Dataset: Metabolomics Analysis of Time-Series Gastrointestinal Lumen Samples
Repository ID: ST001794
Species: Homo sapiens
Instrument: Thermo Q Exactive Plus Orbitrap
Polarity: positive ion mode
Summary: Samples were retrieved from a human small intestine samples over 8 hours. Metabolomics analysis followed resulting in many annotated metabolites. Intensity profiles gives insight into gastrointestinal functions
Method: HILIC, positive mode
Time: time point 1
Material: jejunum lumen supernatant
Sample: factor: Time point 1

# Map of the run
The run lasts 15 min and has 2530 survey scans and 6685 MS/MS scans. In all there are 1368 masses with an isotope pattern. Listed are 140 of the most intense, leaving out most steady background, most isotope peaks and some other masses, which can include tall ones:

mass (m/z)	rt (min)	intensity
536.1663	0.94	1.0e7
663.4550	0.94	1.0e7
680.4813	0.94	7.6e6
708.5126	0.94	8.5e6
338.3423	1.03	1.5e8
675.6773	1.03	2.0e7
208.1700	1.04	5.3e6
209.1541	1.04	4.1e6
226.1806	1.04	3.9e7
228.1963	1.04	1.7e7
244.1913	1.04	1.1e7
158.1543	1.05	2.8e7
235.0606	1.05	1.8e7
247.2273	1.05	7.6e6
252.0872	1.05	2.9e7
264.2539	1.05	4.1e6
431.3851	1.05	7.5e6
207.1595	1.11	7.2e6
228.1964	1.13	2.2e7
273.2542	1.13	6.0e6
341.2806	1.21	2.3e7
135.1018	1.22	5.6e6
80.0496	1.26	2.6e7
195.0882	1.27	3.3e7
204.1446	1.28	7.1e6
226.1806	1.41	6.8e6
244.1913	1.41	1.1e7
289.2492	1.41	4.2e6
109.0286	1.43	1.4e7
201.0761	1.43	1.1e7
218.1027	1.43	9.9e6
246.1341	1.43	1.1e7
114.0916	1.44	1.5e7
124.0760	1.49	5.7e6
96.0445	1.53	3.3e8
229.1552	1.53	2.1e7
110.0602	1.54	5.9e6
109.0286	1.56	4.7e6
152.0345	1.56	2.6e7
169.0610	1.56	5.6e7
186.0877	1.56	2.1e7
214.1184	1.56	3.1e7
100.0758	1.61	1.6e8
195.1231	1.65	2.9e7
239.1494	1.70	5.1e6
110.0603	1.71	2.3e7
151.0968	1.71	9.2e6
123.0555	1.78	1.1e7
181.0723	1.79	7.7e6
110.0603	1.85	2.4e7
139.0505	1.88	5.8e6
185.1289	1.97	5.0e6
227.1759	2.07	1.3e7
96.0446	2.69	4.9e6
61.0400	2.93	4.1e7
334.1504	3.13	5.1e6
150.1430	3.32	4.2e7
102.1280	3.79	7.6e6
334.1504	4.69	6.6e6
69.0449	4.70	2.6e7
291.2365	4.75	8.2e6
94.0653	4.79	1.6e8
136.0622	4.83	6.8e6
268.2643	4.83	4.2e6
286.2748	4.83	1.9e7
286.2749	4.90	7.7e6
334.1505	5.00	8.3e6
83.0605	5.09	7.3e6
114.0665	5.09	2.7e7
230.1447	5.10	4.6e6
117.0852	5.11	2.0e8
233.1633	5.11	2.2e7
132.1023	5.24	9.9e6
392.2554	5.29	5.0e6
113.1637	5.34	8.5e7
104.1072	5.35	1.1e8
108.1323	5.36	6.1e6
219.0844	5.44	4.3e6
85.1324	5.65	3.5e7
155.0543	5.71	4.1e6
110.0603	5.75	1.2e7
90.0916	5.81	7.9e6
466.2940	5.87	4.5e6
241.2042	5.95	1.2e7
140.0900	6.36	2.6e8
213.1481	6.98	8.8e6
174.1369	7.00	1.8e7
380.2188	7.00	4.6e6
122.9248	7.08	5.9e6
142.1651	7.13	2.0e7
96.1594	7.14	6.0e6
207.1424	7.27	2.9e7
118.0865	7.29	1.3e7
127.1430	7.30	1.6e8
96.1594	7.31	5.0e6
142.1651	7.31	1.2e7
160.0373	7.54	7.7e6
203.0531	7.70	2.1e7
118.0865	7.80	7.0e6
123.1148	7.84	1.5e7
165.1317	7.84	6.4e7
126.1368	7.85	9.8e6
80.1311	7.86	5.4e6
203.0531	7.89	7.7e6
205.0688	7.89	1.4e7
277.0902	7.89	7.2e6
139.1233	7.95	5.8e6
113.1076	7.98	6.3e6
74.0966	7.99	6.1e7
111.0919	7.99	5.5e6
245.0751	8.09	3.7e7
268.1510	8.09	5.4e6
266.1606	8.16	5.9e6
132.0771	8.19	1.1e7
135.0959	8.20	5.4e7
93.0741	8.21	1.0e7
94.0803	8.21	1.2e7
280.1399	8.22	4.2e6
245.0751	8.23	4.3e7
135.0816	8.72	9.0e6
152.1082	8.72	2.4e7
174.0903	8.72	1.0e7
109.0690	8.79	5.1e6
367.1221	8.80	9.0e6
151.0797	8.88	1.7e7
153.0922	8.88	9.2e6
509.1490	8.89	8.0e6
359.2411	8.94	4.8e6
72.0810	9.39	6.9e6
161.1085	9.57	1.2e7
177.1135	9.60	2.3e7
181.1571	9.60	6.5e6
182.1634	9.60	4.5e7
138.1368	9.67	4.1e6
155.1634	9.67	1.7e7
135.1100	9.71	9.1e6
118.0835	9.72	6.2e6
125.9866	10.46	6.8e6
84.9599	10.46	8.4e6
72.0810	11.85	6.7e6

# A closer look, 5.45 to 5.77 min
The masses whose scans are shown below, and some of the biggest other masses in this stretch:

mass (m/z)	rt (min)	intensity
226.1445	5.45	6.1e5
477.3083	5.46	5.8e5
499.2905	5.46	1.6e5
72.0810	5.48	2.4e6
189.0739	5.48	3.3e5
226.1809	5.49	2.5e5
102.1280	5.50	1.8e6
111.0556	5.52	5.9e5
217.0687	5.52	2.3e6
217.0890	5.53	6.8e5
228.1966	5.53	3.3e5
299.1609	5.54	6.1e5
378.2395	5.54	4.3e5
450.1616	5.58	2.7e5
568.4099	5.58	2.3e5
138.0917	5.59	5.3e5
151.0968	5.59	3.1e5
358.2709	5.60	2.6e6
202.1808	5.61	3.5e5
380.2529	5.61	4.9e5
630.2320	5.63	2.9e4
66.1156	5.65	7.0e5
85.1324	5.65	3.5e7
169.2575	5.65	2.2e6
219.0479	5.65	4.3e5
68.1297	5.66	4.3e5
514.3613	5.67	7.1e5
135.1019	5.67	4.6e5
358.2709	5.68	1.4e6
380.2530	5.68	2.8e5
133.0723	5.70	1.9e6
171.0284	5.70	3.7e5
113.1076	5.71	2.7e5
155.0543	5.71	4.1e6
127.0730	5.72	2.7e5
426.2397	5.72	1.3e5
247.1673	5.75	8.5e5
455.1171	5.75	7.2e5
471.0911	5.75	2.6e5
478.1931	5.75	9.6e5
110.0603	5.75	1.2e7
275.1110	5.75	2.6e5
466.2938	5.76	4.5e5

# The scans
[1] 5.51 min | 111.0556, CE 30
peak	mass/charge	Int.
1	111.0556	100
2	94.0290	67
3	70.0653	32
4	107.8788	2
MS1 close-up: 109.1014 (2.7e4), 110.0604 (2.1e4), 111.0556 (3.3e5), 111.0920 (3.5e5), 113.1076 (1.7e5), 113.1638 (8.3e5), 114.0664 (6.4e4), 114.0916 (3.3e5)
Composition C5H7N2O+; not identified further.
Peaks: 94.0290: C5H4NO+; 111.0556: precursor
Chance of each structure for C5H6N2O [M+H]+: 2-amino-3-hydroxypyridine, Nc1ncccc1O, p=14%; something else, p=86%

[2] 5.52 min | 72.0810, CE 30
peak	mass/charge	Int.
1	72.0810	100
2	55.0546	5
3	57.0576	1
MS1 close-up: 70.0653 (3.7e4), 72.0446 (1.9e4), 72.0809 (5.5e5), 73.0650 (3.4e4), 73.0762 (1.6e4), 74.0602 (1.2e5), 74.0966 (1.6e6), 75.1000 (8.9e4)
Composition C4H10N+; not identified further. Possibly formed in the source.
Peaks: 55.0546: C4H7+; 72.0810: precursor

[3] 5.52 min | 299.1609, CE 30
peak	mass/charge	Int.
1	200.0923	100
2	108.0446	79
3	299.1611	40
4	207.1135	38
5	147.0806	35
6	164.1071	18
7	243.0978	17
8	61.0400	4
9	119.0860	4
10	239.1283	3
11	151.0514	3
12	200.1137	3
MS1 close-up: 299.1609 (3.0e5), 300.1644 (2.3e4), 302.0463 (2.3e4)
Ion C14H23N2O5+, likely [M+H]+ of C14H22N2O5; structure open.
Peaks: 108.0446: C6H6NO+; 147.0806: C10H11O+; 164.1071: C10H14NO+; 200.0923: C9H14NO4+; 207.1135: C11H15N2O2+; 243.0978: C10H15N2O5+; 299.1611: precursor

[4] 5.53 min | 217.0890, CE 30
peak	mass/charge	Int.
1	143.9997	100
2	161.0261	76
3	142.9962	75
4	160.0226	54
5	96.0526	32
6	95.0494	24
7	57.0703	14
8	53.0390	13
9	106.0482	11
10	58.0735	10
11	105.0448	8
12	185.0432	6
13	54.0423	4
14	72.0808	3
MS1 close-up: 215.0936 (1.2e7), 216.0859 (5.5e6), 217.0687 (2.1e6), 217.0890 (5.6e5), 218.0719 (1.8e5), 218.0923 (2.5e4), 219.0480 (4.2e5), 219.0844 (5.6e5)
Probably not a sample metabolite as such: magnesium adduct ion, MgC4H16N3O4Na+. The spectrum may be mixed.

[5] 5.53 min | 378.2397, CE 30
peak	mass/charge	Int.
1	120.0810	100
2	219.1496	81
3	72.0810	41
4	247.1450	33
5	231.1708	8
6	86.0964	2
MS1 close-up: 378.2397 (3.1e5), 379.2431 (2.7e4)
Tentatively Phe-Leu-Val, CC(C)CC(NC(=O)C(N)Cc1ccccc1)C(=O)NC(C(=O)O)C(C)C or a related isomer (C20H31N3O4, [M+H]+). Likely class: Polypeptides.
Peaks: 72.0810: C4H10N+; 120.0810: C8H10N+; 219.1496: C13H19N2O+; 231.1708: C11H23N2O3+; 247.1450: C14H19N2O2+

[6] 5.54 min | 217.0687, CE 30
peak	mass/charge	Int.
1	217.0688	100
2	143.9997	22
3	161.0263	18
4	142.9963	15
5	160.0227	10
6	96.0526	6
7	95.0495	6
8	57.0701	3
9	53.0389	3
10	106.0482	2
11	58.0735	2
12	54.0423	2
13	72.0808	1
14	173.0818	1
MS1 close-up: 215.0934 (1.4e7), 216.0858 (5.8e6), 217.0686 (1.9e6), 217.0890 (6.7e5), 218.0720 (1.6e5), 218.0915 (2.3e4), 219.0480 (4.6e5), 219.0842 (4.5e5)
Fragments with one fitting formula: 57.0701 C4H9+, 53.0389 C4H5+.

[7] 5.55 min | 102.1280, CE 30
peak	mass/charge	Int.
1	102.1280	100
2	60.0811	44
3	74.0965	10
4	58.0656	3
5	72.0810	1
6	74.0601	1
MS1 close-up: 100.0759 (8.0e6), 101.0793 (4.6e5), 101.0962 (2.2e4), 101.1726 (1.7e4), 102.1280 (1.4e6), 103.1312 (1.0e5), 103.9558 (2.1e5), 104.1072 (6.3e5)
Composition C6H16N+; not identified further. Likely class: Organonitrogen compounds.
Peaks: 58.0656: C3H8N+; 60.0811: C3H10N+; 74.0965: C4H12N+; 102.1280: precursor

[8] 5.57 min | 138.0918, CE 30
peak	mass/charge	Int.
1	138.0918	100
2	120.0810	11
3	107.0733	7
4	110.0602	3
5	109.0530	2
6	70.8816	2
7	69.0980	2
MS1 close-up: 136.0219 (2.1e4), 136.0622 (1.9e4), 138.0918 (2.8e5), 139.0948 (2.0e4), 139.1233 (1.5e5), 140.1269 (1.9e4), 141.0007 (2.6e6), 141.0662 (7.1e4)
Ion C8H12NO+, likely [M+H]+ of C8H11NO; structure open.
Peaks: 107.0733: C7H9N+•; 109.0530: C6H7NO+•; 110.0602: C6H8NO+; 120.0810: C8H10N+; 138.0918: precursor

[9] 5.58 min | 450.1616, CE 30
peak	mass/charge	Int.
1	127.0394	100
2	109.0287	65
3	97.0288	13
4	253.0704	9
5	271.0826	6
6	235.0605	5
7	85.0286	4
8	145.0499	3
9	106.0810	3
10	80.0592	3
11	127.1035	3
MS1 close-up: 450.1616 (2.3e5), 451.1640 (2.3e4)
Ion C18H28NO12+, likely [M+NH4]+ of C18H24O12; structure open.
Peaks: 85.0286: C4H5O2+; 97.0288: C5H5O2+; 109.0287: C6H5O2+; 127.0394: C6H7O3+; 235.0605: C12H11O5+; 253.0704: C12H13O6+; 271.0826: C12H15O7+

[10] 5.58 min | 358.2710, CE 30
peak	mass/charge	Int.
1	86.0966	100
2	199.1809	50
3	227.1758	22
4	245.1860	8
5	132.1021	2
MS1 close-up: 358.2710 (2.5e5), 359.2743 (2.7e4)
Ion C18H36N3O4+, likely [M+H]+ of C18H35N3O4; structure open.
Peaks: 86.0966: C5H12N+; 199.1809: C11H23N2O+; 227.1758: C12H23N2O2+; 245.1860: C12H25N2O3+
Chance of each structure for C18H35N3O4 [M+H]+: Leu-leu-leu, CC(C)CC(N)C(=O)NC(CC(C)C)C(=O)NC(CC(C)C)C(=O)O, p=15%; Ile-Ile-Ile, CCC(C)C(N)C(=O)NC(C(=O)NC(C(=O)O)C(C)CC)C(C)CC, p=4%; something else, p=81%

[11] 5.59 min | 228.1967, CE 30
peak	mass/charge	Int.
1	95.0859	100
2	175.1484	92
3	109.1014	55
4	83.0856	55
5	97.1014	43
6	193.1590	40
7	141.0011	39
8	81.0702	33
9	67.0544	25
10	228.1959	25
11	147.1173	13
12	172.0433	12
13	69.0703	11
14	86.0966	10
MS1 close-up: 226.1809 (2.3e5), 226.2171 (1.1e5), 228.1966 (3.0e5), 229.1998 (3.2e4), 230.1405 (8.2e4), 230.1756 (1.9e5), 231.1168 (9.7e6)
Composition C13H26NO2+; not identified further.
Peaks: 67.0544: C5H7+; 69.0703: C5H9+; 81.0702: C6H9+; 83.0856: C6H11+; 86.0966: C5H12N+; 95.0859: C7H11+; 97.1014: C7H13+; 109.1014: C8H13+; 147.1173: C11H15+; 175.1484: C13H19+; 193.1590: C13H21O+; 228.1959: precursor

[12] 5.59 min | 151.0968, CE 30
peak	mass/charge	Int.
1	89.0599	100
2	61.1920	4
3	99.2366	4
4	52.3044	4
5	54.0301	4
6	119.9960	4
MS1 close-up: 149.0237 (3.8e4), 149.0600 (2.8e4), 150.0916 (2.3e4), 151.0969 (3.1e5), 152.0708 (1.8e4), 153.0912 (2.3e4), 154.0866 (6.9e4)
Ion C6H15O4+, likely [M+H]+ of C6H14O4; structure open.
Peaks: 89.0599: C4H9O2+
Chance of each structure for C6H14O4 [M+H]+: Triethylene glycol, OCCOCCOCCO, p=41%; something else, p=59%

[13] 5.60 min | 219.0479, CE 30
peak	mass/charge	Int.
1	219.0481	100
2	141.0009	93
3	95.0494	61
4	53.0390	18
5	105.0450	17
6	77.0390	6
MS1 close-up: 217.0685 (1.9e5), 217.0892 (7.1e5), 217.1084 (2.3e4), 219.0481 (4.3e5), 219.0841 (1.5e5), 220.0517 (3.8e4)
Composition C12H11O2S+; not identified further. Likely class: Benzene and substituted derivatives.
Peaks: 53.0390: C4H5+; 77.0390: C6H5+; 95.0494: C6H7O+; 141.0009: C6H5O2S+; 219.0481: precursor

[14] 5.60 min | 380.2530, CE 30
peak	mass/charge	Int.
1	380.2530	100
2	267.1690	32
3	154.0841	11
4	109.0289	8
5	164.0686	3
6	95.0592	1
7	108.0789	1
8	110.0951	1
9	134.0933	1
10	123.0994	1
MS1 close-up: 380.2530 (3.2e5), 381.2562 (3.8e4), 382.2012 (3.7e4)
Comes out with scan 10, and together they fit one molecule, C18H35N3O4, as [M+H]+ there and [M+Na]+ here. So this ion is probably C18H35N3NaO4+.
Peaks: 109.0289: C6H5O2+; 154.0841: C6H13NNaO2+; 164.0686: C7H11NNaO2+; 267.1690: C12H24N2NaO3+; 380.2530: precursor
Chance of each structure for C18H35N3O4 [M+Na]+: Leu-Ile-Ile, CCC(C)C(NC(=O)C(NC(=O)C(N)CC(C)C)C(C)CC)C(=O)O, p=4%; Leu-Leu-Ile, CCC(C)C(NC(=O)C(CC(C)C)NC(=O)C(N)CC(C)C)C(=O)O, p=4%; Leu-leu-leu, CC(C)CC(N)C(=O)NC(CC(C)C)C(=O)NC(CC(C)C)C(=O)O, p=4%; Ile-Leu-Ile, CCC(C)C(N)C(=O)NC(CC(C)C)C(=O)NC(C(=O)O)C(C)CC, p=3%; something else, p=85%

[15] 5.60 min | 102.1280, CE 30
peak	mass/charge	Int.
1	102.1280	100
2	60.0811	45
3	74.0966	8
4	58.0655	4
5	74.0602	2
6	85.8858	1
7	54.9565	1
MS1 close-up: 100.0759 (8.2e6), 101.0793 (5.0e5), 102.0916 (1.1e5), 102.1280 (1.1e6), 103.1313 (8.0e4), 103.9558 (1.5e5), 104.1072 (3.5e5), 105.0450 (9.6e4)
Composition C6H16N+; not identified further. Likely class: Organonitrogen compounds.
Peaks: 58.0655: C3H8N+; 60.0811: C3H10N+; 74.0966: C4H12N+; 102.1280: precursor

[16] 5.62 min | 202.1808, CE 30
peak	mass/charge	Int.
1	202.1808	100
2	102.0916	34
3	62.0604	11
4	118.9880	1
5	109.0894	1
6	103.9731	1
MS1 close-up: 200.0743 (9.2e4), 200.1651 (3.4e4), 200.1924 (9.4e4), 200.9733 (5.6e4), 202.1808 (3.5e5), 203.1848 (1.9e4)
[M+H]+ of C11H23NO2, probably 4-Hydroxy-1-(2-hydroxyethyl)-2,2,6,6-tetramethylpiperidine, CC1(C)CC(O)CC(C)(C)N1CCO.
Peaks: 62.0604: C2H8NO+; 102.0916: C5H12NO+; 202.1808: precursor
Chance of each structure for C11H23NO2 [M+H]+: 4-Hydroxy-1-(2-hydroxyethyl)-2,2,6,6-tetramethylpiperidine, CC1(C)CC(O)CC(C)(C)N1CCO, p=81%; something else, p=19%

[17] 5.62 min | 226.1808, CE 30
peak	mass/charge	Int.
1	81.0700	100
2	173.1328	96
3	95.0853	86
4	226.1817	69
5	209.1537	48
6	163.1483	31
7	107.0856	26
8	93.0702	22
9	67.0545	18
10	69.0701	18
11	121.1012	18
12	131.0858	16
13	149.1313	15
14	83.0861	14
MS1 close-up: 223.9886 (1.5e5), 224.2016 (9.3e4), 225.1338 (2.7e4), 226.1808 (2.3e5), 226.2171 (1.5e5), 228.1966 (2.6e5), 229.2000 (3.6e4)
Composition C13H24NO2+; not identified further.
Peaks: 67.0545: C5H7+; 69.0701: C5H9+; 81.0700: C6H9+; 83.0861: C6H11+; 93.0702: C7H9+; 95.0853: C7H11+; 107.0856: C8H11+; 121.1012: C9H13+; 131.0858: C10H11+; 163.1483: C12H19+; 173.1328: C13H17+; 209.1537: C13H21O2+; 226.1817: precursor

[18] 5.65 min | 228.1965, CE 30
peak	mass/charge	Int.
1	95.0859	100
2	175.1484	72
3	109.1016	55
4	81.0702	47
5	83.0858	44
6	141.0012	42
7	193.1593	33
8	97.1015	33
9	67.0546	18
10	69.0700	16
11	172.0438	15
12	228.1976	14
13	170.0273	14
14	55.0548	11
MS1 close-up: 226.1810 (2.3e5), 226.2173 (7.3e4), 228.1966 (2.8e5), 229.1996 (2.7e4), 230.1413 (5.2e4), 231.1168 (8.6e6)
Composition C13H26NO2+; not identified further.
Peaks: 55.0548: C4H7+; 67.0546: C5H7+; 69.0700: C5H9+; 81.0702: C6H9+; 83.0858: C6H11+; 95.0859: C7H11+; 97.1015: C7H13+; 109.1016: C8H13+; 175.1484: C13H19+; 193.1593: C13H21O+; 228.1976: precursor

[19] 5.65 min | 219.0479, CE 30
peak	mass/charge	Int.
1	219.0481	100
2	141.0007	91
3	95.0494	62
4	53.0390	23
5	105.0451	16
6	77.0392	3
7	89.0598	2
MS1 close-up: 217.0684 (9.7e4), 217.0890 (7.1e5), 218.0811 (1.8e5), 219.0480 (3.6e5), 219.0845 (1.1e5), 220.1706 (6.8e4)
Ion C12H11O2S+, likely [M+H]+ of C12H10O2S; structure open. Likely class: Benzene and substituted derivatives.
Peaks: 53.0390: C4H5+; 95.0494: C6H7O+; 141.0007: C6H5O2S+; 219.0481: precursor
Chance of each structure for C12H10O2S [M+H]+: Diphenylsulfone, O=S(=O)(c1ccccc1)c1ccccc1, p=45%; something else, p=55%

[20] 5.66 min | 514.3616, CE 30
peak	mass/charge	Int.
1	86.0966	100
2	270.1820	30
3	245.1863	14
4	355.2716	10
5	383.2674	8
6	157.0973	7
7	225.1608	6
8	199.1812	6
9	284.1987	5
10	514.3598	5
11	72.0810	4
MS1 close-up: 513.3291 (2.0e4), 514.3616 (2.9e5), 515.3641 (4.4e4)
Ion C25H48N5O6+, likely [M+H]+ of C25H47N5O6; structure open.
Peaks: 86.0966: C5H12N+; 157.0973: C7H13N2O2+; 199.1812: C11H23N2O+; 225.1608: C12H21N2O2+; 245.1863: C12H25N2O3+; 270.1820: C13H24N3O3+; 355.2716: C18H35N4O3+; 514.3598: precursor

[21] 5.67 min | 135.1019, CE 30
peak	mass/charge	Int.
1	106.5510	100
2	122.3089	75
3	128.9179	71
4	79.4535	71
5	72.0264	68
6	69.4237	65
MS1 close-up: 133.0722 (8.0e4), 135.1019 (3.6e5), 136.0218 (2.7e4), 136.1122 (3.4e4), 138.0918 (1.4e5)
Composition C6H15O3+; not identified further. This scan alone may not settle the call. Much of the strong signal is not assigned to this ion.

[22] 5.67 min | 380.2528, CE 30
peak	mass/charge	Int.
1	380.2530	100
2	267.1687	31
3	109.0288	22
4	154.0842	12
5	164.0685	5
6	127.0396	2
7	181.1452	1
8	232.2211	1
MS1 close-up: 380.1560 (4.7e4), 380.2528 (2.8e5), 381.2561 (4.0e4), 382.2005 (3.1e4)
Ion C18H35N3NaO4+, likely [M+Na]+ of C18H35N3O4; structure open.
Peaks: 109.0288: C6H5O2+; 127.0396: C6H7O3+; 154.0842: C6H13NNaO2+; 164.0685: C7H11NNaO2+; 267.1687: C12H24N2NaO3+; 380.2530: precursor
Chance of each structure for C18H35N3O4 [M+Na]+: Leu-leu-leu, CC(C)CC(N)C(=O)NC(CC(C)C)C(=O)NC(CC(C)C)C(=O)O, p=8%; Leu-Leu-Ile, CCC(C)C(NC(=O)C(CC(C)C)NC(=O)C(N)CC(C)C)C(=O)O, p=5%; Leu-Ile-Ile, CCC(C)C(NC(=O)C(NC(=O)C(N)CC(C)C)C(C)CC)C(=O)O, p=5%; Ile-Leu-Leu, CCC(C)C(N)C(=O)NC(CC(C)C)C(=O)NC(CC(C)C)C(=O)O, p=3%; something else, p=79%

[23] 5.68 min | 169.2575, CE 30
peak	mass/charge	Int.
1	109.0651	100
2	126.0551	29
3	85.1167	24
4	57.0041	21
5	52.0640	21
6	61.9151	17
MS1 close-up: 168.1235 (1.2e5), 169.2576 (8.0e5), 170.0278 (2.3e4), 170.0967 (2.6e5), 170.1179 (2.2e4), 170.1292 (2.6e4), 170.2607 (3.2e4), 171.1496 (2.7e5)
Unassigned.

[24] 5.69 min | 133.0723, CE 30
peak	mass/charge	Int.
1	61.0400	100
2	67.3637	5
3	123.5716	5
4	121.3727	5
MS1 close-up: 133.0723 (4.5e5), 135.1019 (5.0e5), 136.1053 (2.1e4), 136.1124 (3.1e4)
Ion C3H9N4O2+, likely [M+H]+ of C3H8N4O2; structure open. This scan alone may not settle the call.
Chance of each structure for C3H8N4O2 [M+H]+: methylenediurea, NC(=O)NCNC(N)=O, p=30%; CN(CCNN=O)N=O (in silico), p=3%; something else, p=67%

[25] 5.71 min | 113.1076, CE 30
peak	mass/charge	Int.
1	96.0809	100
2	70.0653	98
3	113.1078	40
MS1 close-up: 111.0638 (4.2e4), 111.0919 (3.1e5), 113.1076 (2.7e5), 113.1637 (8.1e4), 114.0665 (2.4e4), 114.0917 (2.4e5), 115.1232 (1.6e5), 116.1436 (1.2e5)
Composition C6H13N2+; not identified further.
Peaks: 70.0653: C4H8N+; 96.0809: C6H10N+; 113.1078: precursor
Chance of each structure for C6H12N2 [M+H]+: 2,4,5-trimethyl-2,3-dihydro-1H-imidazole, CC1=C(C)NC(C)N1, p=6%; 5,6-dimethyl-1,2,3,6-tetrahydropyrazine, CC1=NCCNC1C, p=6%; 1,2,3,6,7,8-hexahydro-1,4-diazocine, C1=NCCNCCC1, p=6%; 1-[(2R)-pyrrolidin-2-yl]ethanimine, CC(=N)C1CCCN1, p=3%; something else, p=79%

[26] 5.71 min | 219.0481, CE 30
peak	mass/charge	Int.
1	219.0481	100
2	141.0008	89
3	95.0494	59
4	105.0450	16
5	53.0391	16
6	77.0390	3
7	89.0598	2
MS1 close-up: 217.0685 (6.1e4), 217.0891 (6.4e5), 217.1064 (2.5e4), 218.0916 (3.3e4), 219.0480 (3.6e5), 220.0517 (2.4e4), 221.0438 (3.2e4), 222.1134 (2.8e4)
Composition C12H11O2S+; not identified further. Likely class: Benzene and substituted derivatives.
Peaks: 53.0391: C4H5+; 95.0494: C6H7O+; 141.0008: C6H5O2S+; 219.0481: precursor

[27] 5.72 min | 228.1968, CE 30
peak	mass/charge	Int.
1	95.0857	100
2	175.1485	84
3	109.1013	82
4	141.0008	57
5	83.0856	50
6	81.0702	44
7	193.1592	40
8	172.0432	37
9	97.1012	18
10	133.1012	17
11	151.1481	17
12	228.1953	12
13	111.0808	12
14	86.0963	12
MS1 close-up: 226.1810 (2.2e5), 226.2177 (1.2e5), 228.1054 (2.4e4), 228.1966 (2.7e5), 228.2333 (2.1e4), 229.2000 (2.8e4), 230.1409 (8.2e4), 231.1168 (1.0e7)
Composition C13H26NO2+; not identified further.
Peaks: 81.0702: C6H9+; 83.0856: C6H11+; 86.0963: C5H12N+; 95.0857: C7H11+; 97.1012: C7H13+; 109.1013: C8H13+; 111.0808: C7H11O+; 133.1012: C10H13+; 151.1481: C11H19+; 175.1485: C13H19+; 193.1592: C13H21O+; 228.1953: precursor

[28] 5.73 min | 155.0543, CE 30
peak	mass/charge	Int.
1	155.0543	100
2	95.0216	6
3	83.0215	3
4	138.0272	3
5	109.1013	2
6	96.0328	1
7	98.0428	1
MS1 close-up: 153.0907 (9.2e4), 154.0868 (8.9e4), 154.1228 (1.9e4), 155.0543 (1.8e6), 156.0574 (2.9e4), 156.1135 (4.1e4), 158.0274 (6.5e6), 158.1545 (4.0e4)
Elutes with scan 24, and together they fit one molecule, C3H8N4O2, as [M+H]+ there and [M+Na]+ here. [M+Na]+ of C3H8N4O2, probably methylenediurea, NC(=O)NCNC(N)=O.
Peaks: 95.0216: C2H4N2NaO+; 138.0272: C3H5N3NaO2+; 155.0543: precursor
Chance of each structure for C3H8N4O2 [M+Na]+: methylenediurea, NC(=O)NCNC(N)=O, p=73%; something else, p=27%

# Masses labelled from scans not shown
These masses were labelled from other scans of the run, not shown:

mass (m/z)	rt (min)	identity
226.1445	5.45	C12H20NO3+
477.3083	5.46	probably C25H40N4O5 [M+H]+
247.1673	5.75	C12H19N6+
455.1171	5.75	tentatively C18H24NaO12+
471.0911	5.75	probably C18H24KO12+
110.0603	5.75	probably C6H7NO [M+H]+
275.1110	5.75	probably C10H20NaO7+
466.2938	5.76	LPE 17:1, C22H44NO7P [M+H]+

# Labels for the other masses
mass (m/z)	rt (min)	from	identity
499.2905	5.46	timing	probably [M+Na]+ of the molecule that gives 477.3083 (C25H40N4O5)
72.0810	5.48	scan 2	C4H10N+
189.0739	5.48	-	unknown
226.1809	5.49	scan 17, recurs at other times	C13H24NO2+ (perhaps background, or a peak's tail)
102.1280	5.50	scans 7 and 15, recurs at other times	C6H16N+ (perhaps background, or a peak's tail)
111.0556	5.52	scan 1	C5H7N2O+
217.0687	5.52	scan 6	unknown
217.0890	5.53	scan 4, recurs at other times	probably a magnesium adduct ion (perhaps background, or a peak's tail)
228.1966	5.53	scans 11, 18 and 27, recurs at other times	C13H26NO2+ (perhaps background, or a peak's tail)
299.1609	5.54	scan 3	probably C14H22N2O5 [M+H]+
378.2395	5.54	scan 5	tentatively Phe-Leu-Val or an isomer, C20H31N3O4 [M+H]+
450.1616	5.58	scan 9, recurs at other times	probably C18H24O12 [M+NH4]+ (perhaps background, or a peak's tail)
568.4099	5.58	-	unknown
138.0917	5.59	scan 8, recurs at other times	probably C8H11NO [M+H]+ (perhaps background, or a peak's tail)
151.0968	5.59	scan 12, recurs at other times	probably C6H14O4 [M+H]+ (perhaps background, or a peak's tail)
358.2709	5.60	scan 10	probably C18H35N3O4 [M+H]+
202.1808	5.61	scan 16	likely 4-Hydroxy-1-(2-hydroxyethyl)-2,2,6,6-tetramethylpiperidine, C11H23NO2 [M+H]+, usually a lab contaminant
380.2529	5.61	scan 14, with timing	probably [M+Na]+ of the molecule that gives 358.2709 (C18H35N3O4)
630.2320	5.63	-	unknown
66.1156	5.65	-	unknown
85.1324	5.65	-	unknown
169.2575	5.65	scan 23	unknown
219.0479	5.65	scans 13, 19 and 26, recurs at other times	probably C12H10O2S [M+H]+ (perhaps background, or a peak's tail)
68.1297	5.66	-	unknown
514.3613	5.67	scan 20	probably C25H47N5O6 [M+H]+
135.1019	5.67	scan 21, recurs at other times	probably C6H15O3+ (the spectrum may be mixed) (perhaps background, or a peak's tail)
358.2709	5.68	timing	probably [M+H]+ of the molecule that gives 380.2530 (C18H35N3O4)
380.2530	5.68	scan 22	probably C18H35N3O4 [M+Na]+
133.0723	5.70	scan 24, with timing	probably [M+H]+ of the molecule that gives 155.0543 (likely methylenediurea)
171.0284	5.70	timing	probably [M+K]+ of the molecule that gives 155.0543 (likely methylenediurea)
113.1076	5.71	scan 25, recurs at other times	C6H13N2+ (perhaps background, or a peak's tail)
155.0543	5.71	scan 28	likely methylenediurea, C3H8N4O2 [M+Na]+
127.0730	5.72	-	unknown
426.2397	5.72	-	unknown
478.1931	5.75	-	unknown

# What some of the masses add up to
- At 5.46 min, 2 masses probably come from one molecule, C25H40N4O5: 477.3083 [M+H]+ and 499.2905 [M+Na]+.
- At 5.60 min, 2 masses probably come from one molecule, C18H35N3O4: 358.2709 [M+H]+ and 380.2529 [M+Na]+.
- At 5.68 min, 2 masses probably come from one molecule, C18H35N3O4: 380.2530 [M+Na]+ and 358.2709 [M+H]+.
- At 5.71 min, 3 masses probably come from one molecule, likely methylenediurea (C3H8N4O2): 155.0543 [M+Na]+, 133.0723 [M+H]+ and 171.0284 [M+K]+.